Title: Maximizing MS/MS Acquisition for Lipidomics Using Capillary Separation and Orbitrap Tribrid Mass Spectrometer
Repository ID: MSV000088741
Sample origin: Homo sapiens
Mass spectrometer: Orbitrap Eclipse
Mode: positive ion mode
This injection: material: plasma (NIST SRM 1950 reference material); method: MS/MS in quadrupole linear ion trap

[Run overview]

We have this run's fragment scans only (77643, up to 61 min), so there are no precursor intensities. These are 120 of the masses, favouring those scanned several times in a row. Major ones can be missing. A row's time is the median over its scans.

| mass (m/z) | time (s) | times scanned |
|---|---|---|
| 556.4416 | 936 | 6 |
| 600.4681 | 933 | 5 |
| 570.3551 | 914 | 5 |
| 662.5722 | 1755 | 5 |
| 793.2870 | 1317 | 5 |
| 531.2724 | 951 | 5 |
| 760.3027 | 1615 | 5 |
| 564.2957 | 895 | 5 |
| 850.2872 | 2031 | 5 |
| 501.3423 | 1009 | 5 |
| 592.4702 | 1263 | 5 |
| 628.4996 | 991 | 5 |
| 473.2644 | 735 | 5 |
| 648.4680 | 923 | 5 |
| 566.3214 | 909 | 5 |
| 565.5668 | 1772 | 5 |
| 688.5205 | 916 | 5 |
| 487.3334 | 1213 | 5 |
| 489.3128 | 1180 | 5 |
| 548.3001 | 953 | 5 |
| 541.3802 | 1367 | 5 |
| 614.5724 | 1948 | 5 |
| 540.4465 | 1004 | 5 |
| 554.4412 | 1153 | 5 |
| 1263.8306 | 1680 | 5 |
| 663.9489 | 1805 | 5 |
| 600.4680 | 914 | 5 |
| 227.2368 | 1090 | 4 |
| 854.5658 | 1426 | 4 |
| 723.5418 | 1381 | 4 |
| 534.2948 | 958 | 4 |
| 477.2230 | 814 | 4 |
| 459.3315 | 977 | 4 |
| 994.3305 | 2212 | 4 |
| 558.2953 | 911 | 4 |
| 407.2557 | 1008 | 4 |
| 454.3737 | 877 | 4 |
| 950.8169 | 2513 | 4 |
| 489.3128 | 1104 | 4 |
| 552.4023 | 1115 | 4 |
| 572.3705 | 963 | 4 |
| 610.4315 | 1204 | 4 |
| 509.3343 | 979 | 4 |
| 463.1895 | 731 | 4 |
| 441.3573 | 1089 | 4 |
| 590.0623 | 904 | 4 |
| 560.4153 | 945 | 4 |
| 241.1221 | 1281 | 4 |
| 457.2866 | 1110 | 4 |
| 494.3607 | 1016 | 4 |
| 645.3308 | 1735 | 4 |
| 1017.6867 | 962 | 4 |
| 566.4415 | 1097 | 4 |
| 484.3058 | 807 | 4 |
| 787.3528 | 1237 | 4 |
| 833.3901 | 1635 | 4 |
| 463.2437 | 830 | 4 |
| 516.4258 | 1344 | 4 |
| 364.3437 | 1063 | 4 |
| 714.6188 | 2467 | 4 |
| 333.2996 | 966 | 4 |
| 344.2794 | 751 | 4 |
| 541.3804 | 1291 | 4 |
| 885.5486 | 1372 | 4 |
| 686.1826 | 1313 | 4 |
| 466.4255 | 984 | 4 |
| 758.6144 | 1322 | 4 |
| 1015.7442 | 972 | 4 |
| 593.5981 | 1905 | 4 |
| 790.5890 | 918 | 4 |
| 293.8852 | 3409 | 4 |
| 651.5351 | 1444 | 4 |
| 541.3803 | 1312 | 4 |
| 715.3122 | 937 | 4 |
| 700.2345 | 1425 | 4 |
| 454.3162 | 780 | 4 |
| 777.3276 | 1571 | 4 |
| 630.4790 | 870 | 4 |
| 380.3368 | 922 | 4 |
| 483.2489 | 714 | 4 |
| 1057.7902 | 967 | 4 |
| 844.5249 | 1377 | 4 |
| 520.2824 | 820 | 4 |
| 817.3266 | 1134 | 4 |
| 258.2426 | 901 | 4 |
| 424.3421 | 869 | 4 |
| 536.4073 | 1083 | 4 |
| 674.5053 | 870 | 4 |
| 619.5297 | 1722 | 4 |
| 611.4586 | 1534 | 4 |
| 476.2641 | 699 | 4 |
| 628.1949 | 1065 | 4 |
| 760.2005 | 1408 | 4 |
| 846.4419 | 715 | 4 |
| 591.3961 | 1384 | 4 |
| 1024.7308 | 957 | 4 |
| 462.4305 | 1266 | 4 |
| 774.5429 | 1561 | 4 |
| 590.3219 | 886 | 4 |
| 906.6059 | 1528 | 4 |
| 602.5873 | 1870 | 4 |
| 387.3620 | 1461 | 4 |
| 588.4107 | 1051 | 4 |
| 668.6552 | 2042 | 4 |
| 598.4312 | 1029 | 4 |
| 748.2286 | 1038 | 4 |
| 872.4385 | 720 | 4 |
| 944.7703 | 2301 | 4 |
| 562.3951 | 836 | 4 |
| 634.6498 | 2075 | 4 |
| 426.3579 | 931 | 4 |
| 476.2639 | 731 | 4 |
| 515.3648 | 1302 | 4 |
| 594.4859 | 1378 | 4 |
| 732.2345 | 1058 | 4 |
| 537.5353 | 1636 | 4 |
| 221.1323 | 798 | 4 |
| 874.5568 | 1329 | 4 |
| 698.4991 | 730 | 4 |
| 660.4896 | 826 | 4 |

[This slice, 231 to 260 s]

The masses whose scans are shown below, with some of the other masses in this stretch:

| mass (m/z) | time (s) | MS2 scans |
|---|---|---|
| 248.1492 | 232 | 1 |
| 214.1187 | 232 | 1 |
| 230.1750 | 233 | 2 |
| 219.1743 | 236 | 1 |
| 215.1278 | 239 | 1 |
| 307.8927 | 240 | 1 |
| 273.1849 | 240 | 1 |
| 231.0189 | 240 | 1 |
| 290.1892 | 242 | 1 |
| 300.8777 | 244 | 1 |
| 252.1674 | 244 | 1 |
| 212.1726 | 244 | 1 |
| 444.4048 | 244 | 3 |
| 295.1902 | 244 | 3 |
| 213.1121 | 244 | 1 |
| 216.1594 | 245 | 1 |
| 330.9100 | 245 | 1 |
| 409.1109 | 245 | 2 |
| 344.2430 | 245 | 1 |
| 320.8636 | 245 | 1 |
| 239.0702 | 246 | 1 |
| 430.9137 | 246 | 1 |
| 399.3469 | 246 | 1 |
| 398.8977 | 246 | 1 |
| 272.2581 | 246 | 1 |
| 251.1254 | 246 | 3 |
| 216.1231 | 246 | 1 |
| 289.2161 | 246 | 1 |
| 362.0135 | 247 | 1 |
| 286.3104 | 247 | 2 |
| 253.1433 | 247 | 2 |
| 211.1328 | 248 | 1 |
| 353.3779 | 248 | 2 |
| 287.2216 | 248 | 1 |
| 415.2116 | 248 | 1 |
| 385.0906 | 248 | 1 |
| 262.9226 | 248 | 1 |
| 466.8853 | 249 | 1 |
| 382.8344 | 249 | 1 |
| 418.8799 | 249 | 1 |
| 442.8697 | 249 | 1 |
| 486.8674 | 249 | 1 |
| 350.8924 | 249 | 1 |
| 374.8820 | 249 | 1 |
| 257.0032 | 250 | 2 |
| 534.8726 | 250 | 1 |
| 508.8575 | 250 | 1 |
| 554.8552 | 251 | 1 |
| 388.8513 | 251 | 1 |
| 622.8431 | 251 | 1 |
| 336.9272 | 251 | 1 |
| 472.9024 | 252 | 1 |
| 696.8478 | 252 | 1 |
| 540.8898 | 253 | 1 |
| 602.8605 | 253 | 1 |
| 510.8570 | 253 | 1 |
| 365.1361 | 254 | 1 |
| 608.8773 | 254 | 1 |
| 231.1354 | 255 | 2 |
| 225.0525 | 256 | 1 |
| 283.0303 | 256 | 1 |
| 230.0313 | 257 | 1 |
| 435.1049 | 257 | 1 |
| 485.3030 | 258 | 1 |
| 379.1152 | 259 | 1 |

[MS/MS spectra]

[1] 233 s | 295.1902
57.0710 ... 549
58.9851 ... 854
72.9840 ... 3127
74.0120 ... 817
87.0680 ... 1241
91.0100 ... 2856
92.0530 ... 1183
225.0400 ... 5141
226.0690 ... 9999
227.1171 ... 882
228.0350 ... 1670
Reads as siloxane background ion. A better scan would help confirm this.

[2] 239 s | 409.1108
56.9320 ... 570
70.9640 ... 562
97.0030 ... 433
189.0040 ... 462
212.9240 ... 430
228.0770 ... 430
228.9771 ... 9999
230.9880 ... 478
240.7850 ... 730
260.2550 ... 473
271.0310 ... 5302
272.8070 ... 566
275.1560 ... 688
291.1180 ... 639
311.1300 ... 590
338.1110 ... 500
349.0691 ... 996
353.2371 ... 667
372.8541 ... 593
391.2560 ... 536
No annotation.

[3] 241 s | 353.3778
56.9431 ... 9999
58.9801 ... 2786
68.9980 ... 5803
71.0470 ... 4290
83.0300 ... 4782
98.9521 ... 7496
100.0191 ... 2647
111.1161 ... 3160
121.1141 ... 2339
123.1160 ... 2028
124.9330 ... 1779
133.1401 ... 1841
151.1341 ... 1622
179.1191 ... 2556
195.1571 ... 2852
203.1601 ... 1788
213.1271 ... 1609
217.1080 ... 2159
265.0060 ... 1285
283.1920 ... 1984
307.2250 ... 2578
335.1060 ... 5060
Unassigned.

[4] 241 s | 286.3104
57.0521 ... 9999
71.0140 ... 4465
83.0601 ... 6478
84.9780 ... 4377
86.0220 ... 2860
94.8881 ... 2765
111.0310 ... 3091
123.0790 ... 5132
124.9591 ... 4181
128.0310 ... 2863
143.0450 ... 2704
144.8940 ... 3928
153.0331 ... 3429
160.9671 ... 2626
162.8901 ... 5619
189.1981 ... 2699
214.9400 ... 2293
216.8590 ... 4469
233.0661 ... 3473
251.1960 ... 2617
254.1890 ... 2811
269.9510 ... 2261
Tentative composition C18H40NO+. Some main peaks are unassigned, so the spectrum may be mixed.

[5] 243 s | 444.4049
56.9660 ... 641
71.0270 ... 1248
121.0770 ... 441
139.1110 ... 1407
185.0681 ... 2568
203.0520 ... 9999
Composition C26H54NO4+; not identified further. A better scan would help confirm this. Some main peaks are unassigned, so the spectrum may be mixed.

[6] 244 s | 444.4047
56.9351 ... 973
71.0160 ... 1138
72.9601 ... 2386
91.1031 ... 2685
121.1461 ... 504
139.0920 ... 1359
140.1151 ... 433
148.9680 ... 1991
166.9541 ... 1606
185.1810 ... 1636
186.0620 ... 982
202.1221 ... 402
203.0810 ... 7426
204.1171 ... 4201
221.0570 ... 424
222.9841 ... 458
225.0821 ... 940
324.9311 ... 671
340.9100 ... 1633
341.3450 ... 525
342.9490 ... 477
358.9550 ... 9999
Composition C26H54NO4+; not identified further. A better scan would help confirm this. Some main peaks are unassigned, so the spectrum may be mixed.

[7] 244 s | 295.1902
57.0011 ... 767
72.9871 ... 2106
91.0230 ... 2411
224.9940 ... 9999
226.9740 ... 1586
Reads as siloxane background ion. A better scan would help confirm this.

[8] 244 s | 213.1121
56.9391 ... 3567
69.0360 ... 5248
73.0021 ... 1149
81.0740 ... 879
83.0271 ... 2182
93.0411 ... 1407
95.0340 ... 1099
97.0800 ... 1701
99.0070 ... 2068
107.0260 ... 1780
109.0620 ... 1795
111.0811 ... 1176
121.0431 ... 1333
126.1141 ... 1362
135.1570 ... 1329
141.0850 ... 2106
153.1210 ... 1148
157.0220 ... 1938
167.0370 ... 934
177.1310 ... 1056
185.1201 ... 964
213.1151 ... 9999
No annotation.

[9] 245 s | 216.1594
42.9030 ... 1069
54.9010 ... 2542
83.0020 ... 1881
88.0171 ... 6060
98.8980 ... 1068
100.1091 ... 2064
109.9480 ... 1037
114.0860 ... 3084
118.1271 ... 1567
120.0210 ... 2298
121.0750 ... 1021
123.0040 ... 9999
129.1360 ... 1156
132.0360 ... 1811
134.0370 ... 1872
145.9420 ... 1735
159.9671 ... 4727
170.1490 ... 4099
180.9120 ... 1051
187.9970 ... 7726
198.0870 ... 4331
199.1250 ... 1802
Tentative composition C11H22NO3+. Some main peaks are unassigned, so the spectrum may be mixed.

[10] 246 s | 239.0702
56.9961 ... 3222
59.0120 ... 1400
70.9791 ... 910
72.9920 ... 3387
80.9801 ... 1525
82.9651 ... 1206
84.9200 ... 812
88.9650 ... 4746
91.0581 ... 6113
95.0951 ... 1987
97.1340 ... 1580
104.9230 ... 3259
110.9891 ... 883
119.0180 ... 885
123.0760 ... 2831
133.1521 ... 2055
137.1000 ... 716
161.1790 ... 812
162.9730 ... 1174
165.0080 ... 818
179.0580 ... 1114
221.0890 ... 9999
Tentative composition C15H11O3+. Some main peaks are unassigned, so the spectrum may be mixed.

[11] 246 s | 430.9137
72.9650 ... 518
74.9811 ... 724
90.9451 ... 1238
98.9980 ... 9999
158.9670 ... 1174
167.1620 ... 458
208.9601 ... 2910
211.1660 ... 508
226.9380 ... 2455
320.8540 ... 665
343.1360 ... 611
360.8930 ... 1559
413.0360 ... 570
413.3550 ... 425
Reads as salt cluster ion. A better scan would help confirm this.

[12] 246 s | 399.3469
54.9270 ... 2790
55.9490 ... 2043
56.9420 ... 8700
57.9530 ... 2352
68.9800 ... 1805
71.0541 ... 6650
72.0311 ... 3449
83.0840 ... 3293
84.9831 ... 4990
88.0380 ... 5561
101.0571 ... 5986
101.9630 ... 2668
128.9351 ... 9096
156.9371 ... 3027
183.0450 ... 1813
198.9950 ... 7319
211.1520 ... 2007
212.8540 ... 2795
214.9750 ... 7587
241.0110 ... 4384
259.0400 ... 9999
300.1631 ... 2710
Tentative composition C24H47O4+. Some main peaks are unassigned, so the spectrum may be mixed.

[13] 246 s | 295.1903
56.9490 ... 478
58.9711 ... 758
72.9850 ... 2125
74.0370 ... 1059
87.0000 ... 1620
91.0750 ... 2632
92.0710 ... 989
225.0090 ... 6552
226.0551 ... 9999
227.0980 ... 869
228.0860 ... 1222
Reads as siloxane background ion. A better scan would help confirm this.

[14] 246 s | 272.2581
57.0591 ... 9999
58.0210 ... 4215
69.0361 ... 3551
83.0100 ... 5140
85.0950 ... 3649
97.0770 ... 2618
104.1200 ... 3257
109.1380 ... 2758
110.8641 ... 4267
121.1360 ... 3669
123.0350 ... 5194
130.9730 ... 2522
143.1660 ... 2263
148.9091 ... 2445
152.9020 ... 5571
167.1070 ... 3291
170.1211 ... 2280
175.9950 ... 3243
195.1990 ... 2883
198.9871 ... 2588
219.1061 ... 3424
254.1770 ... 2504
Tentative composition C16H34NO2+.

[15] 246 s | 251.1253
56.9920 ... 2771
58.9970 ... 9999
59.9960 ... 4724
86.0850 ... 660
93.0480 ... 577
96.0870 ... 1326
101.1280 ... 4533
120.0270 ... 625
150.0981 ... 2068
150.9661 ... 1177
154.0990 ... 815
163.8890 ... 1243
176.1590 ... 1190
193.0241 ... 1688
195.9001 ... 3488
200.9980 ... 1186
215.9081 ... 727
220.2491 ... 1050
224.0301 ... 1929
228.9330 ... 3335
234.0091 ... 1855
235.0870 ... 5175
Tentative composition C12H20NaO4+. This ion alone may not settle the call. Some main peaks are unassigned, so the spectrum may be mixed.

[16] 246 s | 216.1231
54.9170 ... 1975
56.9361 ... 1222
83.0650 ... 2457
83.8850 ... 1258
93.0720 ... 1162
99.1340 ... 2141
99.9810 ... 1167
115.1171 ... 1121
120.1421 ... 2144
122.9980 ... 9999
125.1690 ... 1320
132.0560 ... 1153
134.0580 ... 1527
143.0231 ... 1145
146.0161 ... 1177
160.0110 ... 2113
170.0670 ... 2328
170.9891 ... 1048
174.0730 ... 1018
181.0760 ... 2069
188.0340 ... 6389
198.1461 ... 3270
Tentative composition C10H18NO4+. Some main peaks are unassigned, so the spectrum may be mixed.

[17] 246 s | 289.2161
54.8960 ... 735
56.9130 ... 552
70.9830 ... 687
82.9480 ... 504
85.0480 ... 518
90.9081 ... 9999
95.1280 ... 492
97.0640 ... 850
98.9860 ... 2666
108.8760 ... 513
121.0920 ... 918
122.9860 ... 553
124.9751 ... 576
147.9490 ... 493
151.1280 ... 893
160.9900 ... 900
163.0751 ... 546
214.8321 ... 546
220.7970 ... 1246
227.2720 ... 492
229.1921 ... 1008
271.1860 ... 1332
Tentative composition C19H29O2+. Some main peaks are unassigned, so the spectrum may be mixed.

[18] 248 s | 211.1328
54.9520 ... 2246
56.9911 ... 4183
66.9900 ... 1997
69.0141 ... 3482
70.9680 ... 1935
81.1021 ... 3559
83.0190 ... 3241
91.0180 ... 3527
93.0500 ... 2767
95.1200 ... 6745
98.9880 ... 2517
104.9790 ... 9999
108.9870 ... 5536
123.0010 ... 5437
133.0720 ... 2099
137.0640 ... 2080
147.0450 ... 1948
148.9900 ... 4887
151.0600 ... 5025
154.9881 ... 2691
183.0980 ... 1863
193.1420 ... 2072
Tentative composition C12H19O3+. Some main peaks are unassigned, so the spectrum may be mixed.

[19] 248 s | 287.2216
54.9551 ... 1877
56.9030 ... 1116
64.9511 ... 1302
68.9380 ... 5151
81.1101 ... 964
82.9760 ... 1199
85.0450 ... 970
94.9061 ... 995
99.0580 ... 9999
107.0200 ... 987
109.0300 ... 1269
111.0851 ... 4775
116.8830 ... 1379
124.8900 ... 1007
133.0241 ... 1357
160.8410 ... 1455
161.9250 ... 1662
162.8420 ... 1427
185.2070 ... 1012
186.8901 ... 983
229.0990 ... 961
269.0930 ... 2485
Tentative composition C16H31O4+. Some main peaks are unassigned, so the spectrum may be mixed.

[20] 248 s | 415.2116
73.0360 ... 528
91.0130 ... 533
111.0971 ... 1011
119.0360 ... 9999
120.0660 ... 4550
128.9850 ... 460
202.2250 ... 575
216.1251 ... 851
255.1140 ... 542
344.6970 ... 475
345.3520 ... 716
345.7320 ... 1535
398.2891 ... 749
Tentative composition C24H31O6+. A better scan would help confirm this. Some main peaks are unassigned, so the spectrum may be mixed.

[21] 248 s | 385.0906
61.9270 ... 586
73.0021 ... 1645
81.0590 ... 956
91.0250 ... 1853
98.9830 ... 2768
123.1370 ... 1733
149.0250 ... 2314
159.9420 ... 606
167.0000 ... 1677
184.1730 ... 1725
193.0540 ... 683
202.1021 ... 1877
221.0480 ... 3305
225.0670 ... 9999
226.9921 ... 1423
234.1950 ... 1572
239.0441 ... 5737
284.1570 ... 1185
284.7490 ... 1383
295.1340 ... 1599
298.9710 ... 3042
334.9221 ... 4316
Reads as siloxane background ion. A better scan would help confirm this.

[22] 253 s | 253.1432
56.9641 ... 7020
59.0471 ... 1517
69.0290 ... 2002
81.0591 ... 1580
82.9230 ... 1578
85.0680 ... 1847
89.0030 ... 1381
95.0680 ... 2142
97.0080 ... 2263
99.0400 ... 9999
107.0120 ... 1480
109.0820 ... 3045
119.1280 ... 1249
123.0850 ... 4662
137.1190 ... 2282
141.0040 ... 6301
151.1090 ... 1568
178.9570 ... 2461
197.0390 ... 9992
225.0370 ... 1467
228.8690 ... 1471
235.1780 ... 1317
Unassigned.

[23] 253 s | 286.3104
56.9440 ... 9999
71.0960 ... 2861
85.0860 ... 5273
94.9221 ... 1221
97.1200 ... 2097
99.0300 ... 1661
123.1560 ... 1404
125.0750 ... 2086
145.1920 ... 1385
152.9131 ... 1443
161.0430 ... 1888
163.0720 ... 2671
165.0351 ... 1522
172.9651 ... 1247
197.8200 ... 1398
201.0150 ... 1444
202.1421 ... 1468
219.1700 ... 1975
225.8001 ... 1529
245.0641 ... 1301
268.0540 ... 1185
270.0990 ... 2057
Tentative composition C18H40NO+. Some main peaks are unassigned, so the spectrum may be mixed.

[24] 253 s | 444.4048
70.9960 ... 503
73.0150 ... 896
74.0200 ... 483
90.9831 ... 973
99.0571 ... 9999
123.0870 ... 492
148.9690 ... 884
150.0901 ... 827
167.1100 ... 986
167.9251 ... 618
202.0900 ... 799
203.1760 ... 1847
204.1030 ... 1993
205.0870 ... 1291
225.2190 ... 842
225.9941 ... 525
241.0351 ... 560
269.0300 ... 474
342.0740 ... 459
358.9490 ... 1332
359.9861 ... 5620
Tentative composition C26H54NO4+. Some main peaks are unassigned, so the spectrum may be mixed.

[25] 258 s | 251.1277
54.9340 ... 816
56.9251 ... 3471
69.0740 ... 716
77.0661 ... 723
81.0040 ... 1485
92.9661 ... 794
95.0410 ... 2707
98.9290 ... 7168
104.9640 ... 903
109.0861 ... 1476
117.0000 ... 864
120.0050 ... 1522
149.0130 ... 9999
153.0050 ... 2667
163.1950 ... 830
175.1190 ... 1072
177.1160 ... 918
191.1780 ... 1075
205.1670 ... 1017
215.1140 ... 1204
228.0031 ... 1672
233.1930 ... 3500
Composition C14H19O4+; not identified further. A better scan would help confirm this. Some main peaks are unassigned, so the spectrum may be mixed.

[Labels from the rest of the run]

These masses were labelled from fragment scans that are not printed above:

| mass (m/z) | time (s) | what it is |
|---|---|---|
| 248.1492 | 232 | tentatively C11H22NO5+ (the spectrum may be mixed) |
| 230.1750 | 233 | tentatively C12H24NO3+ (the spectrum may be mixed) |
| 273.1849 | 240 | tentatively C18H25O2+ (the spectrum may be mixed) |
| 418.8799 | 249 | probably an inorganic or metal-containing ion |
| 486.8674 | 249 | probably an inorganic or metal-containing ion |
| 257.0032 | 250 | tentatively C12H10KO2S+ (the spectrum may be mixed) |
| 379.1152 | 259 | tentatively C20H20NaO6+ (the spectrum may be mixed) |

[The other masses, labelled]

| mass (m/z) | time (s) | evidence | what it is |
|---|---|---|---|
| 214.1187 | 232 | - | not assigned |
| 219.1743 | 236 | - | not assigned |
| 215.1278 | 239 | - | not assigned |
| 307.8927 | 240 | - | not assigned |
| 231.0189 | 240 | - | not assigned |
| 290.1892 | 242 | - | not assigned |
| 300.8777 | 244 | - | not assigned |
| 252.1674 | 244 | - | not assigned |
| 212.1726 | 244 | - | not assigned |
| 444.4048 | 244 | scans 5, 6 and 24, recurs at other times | probably C26H54NO4+ (the spectrum may be mixed) (perhaps background, or a peak's tail) |
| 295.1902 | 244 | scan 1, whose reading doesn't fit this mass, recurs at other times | not assigned (perhaps background, or a peak's tail) |
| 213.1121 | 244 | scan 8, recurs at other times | not assigned (perhaps background, or a peak's tail) |
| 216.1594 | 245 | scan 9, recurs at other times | tentatively C11H22NO3+ (the spectrum may be mixed) (perhaps background, or a peak's tail) |
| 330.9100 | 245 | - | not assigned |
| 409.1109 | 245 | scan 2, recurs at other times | not assigned (perhaps background, or a peak's tail) |
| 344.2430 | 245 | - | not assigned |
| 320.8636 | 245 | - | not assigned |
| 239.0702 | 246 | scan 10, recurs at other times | tentatively C15H11O3+ (the spectrum may be mixed) (perhaps background, or a peak's tail) |
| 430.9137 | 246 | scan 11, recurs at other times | probably a salt cluster ion (perhaps background, or a peak's tail) |
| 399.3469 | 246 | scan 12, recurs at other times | tentatively C24H47O4+ (the spectrum may be mixed) (perhaps background, or a peak's tail) |
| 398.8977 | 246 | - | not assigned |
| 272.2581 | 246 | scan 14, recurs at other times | tentatively C16H34NO2+ (perhaps background, or a peak's tail) |
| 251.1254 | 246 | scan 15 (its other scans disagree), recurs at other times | tentatively C12H20NaO4+ (the spectrum may be mixed) (perhaps background, or a peak's tail) |
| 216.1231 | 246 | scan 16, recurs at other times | tentatively C10H18NO4+ (the spectrum may be mixed) (perhaps background, or a peak's tail) |
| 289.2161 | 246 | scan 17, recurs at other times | tentatively C19H29O2+ (the spectrum may be mixed) (perhaps background, or a peak's tail) |
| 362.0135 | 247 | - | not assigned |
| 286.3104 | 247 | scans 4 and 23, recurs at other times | tentatively C18H40NO+ (the spectrum may be mixed) (perhaps background, or a peak's tail) |
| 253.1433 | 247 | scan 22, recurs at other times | not assigned (perhaps background, or a peak's tail) |
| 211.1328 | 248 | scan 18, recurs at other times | tentatively C12H19O3+ (the spectrum may be mixed) (perhaps background, or a peak's tail) |
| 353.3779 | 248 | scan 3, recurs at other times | not assigned (perhaps background, or a peak's tail) |
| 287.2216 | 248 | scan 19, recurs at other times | tentatively C16H31O4+ (the spectrum may be mixed) (perhaps background, or a peak's tail) |
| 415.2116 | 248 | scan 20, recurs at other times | tentatively C24H31O6+ (the spectrum may be mixed) (perhaps background, or a peak's tail) |
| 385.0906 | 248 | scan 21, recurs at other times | probably a siloxane background ion (perhaps background, or a peak's tail) |
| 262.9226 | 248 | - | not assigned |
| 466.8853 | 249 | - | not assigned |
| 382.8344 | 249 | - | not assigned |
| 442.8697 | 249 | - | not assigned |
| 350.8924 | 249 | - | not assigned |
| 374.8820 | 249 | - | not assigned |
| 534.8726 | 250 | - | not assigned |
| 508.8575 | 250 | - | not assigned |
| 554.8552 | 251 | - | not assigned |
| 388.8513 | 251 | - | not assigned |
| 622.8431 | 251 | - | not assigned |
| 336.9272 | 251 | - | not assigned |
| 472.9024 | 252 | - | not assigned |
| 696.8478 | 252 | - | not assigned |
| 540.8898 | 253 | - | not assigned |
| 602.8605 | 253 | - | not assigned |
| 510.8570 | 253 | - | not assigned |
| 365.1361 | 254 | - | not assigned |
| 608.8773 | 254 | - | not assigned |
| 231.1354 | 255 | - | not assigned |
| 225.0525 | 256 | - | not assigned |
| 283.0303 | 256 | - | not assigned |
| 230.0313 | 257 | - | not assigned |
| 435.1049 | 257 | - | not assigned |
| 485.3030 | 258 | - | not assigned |